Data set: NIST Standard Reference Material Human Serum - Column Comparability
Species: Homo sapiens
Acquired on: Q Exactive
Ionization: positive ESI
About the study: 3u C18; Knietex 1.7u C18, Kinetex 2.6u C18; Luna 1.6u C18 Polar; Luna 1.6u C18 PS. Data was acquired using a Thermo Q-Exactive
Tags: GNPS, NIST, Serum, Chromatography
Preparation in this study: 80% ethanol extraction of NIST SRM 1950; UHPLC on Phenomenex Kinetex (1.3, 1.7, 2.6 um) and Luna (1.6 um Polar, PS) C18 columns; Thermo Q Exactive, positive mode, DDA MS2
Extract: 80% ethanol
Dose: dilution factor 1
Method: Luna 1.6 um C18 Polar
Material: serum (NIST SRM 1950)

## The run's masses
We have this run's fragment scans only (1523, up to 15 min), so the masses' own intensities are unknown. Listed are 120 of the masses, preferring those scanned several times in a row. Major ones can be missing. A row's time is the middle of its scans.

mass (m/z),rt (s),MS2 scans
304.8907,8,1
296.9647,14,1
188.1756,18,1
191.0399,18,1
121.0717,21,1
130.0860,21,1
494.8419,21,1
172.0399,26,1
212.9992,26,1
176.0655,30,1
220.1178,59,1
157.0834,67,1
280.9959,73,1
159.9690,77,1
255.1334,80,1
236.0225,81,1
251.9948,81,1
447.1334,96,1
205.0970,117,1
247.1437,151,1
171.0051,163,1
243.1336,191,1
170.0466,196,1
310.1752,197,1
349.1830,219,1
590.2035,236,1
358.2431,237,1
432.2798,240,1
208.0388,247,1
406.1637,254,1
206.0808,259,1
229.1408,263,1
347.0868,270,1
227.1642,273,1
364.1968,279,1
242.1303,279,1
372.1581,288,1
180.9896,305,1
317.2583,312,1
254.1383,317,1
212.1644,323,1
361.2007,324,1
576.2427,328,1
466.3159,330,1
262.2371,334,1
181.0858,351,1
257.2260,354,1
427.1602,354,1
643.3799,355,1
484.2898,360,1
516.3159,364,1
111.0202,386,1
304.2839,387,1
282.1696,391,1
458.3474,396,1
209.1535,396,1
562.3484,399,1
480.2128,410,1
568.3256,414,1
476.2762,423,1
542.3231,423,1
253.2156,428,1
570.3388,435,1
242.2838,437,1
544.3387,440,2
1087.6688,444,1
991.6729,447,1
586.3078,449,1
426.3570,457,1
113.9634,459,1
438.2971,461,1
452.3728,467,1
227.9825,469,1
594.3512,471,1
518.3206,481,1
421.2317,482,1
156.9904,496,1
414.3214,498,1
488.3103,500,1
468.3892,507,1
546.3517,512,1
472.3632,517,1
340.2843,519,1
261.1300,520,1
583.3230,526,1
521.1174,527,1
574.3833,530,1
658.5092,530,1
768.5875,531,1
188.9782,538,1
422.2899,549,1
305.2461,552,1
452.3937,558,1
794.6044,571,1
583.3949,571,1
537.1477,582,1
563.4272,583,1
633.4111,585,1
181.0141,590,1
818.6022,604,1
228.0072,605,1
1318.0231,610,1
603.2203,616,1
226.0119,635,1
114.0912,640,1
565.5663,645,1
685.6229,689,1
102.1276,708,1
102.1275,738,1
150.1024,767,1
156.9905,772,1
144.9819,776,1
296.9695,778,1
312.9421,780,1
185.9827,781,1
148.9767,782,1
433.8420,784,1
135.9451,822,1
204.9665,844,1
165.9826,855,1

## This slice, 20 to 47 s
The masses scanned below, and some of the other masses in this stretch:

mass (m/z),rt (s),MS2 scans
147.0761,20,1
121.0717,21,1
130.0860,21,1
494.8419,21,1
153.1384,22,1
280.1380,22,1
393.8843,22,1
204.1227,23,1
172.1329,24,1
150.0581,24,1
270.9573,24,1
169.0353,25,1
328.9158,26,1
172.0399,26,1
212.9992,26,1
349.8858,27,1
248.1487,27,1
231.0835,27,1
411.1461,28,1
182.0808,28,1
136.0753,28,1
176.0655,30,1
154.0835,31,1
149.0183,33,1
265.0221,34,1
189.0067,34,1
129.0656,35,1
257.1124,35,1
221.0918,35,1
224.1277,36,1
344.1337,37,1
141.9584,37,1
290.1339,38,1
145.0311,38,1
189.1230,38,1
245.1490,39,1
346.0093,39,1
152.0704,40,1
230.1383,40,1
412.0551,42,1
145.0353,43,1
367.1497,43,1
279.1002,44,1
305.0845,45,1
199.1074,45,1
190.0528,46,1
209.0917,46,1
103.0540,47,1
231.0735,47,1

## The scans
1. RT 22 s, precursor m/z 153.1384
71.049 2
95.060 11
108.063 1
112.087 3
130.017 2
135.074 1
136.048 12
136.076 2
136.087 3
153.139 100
Ion formula probably C9H17N2+.

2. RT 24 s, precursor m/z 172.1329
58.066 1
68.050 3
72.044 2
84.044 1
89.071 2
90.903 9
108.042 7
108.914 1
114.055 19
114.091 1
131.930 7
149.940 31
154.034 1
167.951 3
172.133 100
Composition C9H18NO2+; not identified further. A better scan would help confirm this.

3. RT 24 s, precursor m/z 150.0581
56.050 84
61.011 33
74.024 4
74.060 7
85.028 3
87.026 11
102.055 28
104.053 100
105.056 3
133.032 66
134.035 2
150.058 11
Putatively Methionine (C5H11NO2S, [M+H]+): CSCCC(N)C(=O)O

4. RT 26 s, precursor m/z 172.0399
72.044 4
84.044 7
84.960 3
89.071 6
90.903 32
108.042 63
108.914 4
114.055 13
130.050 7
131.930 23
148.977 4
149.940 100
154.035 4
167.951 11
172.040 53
Appears at about the same time as scan 3, and together they fit one molecule, C5H11NO2S, as [M+H]+ there and [M+Na]+ here. That would make the ion C5H11NNaO2S+.

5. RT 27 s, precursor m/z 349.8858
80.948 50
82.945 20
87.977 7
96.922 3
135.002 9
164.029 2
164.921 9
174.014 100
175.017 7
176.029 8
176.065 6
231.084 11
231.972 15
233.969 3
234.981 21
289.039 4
Reads as inorganic or metal-containing ion.

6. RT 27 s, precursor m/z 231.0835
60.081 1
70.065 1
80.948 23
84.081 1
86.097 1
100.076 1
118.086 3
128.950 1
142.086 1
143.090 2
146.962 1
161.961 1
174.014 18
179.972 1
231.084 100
Reads as inorganic or metal-containing ion. A better scan would help confirm this.

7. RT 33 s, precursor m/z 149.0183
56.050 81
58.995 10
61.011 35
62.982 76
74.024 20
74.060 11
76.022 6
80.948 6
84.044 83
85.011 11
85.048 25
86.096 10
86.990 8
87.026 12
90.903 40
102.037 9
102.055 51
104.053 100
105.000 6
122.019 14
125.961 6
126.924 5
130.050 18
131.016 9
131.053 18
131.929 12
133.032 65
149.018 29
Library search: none. Formula: undetermined. Low-mass fragments fit 74.024 C2H4NO2+.

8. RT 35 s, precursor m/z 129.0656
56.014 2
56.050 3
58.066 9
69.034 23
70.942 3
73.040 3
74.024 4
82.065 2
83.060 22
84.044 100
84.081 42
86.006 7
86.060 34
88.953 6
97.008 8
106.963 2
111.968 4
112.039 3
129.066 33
Tentatively 5,6-dihydro thymine, CC1CNC(=O)NC1=O or a related isomer (C5H8N2O2, [M+H]+).
Possible structures (probability): 27% 5,6-dihydro thymine, CC1CNC(=O)NC1=O as [M+H]+; 19% beta-Ureidoisobutyric acid, CC(CNC(N)=O)C(=O)O as [M+H-H2O]+; 54% something else

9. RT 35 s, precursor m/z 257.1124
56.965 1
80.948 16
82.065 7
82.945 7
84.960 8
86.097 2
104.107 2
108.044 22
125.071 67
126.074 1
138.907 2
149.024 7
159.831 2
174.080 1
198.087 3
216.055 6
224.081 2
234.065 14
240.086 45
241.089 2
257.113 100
Likely formula C11H16N2O5 ([M+H]+, ion C11H17N2O5+).
Possible structures for C11H16N2O5 [M+H]+ (probability): 50% 1-(beta-Ribofuranosyl)-1,4-dihydronicotinamide, NC(=O)C1=CN(C2OC(CO)C(O)C2O)C=CC1; 50% something else

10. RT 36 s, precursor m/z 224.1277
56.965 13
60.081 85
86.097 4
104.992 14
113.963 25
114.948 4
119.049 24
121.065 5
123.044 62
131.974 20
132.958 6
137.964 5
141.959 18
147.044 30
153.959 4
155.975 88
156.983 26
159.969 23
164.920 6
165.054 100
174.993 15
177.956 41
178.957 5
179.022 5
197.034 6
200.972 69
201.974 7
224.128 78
Composition C12H18NO3+; not identified further. A better scan would help confirm this.

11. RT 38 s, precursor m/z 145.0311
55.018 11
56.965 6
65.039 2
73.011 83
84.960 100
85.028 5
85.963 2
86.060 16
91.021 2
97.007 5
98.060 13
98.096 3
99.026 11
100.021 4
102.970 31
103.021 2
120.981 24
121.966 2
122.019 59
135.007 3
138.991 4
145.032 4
Ion formula probably C6H9O2S+. The call may need more than this one scan. Some main peaks are unassigned, so the spectrum may be mixed.

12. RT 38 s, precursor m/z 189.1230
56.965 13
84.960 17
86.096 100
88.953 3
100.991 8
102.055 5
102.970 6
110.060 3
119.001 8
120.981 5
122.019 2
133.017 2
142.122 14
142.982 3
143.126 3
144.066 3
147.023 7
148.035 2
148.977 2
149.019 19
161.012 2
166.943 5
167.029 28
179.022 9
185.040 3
Likely formula C8H16N2O3 ([M+H]+, ion C8H17N2O3+). Likely class: Carboxylic acids and derivatives.

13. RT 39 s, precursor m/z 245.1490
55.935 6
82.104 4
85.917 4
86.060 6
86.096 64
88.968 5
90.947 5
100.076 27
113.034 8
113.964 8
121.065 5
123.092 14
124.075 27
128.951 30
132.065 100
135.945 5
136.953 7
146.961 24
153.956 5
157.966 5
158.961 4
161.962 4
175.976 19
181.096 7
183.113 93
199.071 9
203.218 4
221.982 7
Likely formula C11H20N2O4 ([M+H]+, ion C11H21N2O4+). Likely class: Carboxylic acids and derivatives.
Possible structures for C11H20N2O4 [M+H]+ (probability): 40% CC(C)CC(N)C(=O)N1CC(O)CC1C(=O)O; 14% isoleucyl-hydroxyproline, CCC(C)C(N)C(=O)N1CC(O)CC1C(=O)O; 4% 4-(2-amino-4-methylpentanoyl)morpholine-3-carboxylic acid, CC(C)CC(N)C(=O)N1CCOCC1C(=O)O; 4% CC(C)(C)C(N)C(=O)N1CC(O)CC1C(=O)O; 38% something else

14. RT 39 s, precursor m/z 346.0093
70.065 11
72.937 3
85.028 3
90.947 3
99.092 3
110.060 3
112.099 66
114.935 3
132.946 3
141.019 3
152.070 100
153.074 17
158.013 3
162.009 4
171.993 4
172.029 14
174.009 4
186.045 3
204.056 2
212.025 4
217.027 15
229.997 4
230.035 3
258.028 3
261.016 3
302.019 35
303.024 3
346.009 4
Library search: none. Formula: undetermined. Precursor loses CO2 to 302.019. Low-mass fragments fit 70.065 C4H8N+.

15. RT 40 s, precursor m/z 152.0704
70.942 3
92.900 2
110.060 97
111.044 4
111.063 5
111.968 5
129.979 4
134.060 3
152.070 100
Tentatively Acetaminophen, CC(=O)Nc1ccc(O)cc1 (C8H9NO2, [M+H]+).
Possible structures for C8H9NO2 [M+H]+ (probability): 51% Acetaminophen, CC(=O)Nc1ccc(O)cc1; 5% 2-Acetamidophenol, CC(=O)Nc1ccccc1O; 44% something else

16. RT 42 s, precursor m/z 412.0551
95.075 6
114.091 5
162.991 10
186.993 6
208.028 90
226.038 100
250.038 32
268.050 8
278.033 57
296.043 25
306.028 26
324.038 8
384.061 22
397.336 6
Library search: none. Formula: undetermined. Precursor loses CO to 384.061.

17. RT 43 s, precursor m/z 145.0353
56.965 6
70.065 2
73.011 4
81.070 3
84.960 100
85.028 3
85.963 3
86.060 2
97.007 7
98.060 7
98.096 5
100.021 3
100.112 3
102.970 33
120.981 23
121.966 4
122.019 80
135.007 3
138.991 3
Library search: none. Formula: undetermined.

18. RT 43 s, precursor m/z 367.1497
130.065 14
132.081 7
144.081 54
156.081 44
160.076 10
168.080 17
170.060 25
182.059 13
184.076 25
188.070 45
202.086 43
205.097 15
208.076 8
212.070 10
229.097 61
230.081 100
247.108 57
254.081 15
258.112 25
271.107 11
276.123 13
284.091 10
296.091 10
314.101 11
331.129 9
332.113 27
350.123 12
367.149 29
Likely 1-beta-D-Glucopyranosyl-L-tryptophan, NC(Cc1cn(C2OC(CO)C(O)C(O)C2O)c2ccccc12)C(=O)O or a close isomer (C17H22N2O7, [M+H]+).

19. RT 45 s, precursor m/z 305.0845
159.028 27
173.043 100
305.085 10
Likely formula C11H14N4O5 ([M+Na]+, ion C11H14N4NaO5+).
Possible structures for C11H14N4O5 [M+Na]+ (probability): 8% 1-Methylinosine, Cn1cnc2c(ncn2C2OC(CO)C(O)C2O)c1=O; 3% 6-O-methylinosine, COc1ncnc2c1ncn2C1OC(CO)C(O)C1O; 89% something else

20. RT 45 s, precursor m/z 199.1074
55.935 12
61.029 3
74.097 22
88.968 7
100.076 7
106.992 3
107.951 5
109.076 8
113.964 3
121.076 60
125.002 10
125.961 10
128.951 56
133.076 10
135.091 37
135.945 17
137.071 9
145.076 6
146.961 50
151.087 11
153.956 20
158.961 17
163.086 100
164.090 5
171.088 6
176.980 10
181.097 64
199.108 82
Likely formula C9H14N2O3 ([M+H]+, ion C9H15N2O3+).
Possible structures for C9H14N2O3 [M+H]+ (probability): 25% 2-Methyl-3-(2',3',4'-trihydroxybutyl)pyrazine, Cc1nccnc1CC(O)C(O)CO; 17% 4-(6-methylpyrazin-2-yl)butane-1,2,3-triol, Cc1cncc(CC(O)C(O)CO)n1; 58% something else

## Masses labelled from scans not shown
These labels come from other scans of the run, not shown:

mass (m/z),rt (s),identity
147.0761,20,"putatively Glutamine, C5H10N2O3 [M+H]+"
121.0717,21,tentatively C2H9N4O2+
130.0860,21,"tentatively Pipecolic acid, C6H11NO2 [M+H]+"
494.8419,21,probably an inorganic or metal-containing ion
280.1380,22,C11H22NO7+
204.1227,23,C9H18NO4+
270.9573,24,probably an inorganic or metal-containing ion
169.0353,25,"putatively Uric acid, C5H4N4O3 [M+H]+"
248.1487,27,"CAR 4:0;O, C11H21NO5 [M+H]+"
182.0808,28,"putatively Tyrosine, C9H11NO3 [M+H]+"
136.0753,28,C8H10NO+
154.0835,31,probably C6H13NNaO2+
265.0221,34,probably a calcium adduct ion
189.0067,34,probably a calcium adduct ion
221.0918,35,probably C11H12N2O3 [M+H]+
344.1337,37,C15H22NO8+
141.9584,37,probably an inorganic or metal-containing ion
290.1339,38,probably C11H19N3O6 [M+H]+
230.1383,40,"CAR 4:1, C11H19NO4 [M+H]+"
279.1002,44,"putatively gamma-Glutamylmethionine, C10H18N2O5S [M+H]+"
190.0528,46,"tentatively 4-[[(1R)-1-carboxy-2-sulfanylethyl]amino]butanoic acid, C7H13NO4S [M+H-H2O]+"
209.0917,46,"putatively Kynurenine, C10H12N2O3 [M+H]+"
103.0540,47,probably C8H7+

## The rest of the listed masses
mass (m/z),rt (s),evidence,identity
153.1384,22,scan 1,tentatively C9H17N2+
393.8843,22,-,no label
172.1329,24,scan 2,probably C9H18NO2+
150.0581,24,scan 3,"putatively Methionine, C5H11NO2S [M+H]+"
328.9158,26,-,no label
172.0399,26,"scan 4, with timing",probably [M+Na]+ of the molecule that gives 150.0581 (putatively Methionine)
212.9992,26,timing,probably [M+2Na-H]+ of the molecule that gives 169.0353 (putatively Uric acid)
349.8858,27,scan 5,probably an inorganic or metal-containing ion
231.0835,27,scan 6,probably an inorganic or metal-containing ion
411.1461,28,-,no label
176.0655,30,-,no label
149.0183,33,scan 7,no label
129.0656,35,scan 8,"tentatively 5,6-dihydro thymine or an isomer, C5H8N2O2 [M+H]+"
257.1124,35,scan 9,probably C11H16N2O5 [M+H]+
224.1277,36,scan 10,probably C12H18NO3+
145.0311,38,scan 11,tentatively C6H9O2S+ (the spectrum may be mixed)
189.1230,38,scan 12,probably C8H16N2O3 [M+H]+
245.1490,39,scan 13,probably C11H20N2O4 [M+H]+
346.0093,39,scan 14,no label
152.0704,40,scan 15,"tentatively Acetaminophen, C8H9NO2 [M+H]+"
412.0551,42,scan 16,no label
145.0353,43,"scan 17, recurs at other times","no label (perhaps background, or a peak's tail)"
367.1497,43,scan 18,"likely 1-beta-D-Glucopyranosyl-L-tryptophan or an isomer, C17H22N2O7 [M+H]+"
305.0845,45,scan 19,probably C11H14N4O5 [M+Na]+
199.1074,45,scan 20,probably C9H14N2O3 [M+H]+
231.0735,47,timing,probably [M+Na]+ of the molecule that gives 209.0917 (putatively Kynurenine)

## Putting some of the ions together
- At 24 s, 2 masses probably come from one molecule, putatively Methionine (C5H11NO2S): 150.0581 [M+H]+ and 172.0399 [M+Na]+.
- At 25 s, 2 masses probably come from one molecule, putatively Uric acid (C5H4N4O3): 169.0353 [M+H]+ and 212.9992 [M+2Na-H]+.
- At 46 s, 2 masses probably come from one molecule, putatively Kynurenine (C10H12N2O3): 209.0917 [M+H]+ and 231.0735 [M+Na]+.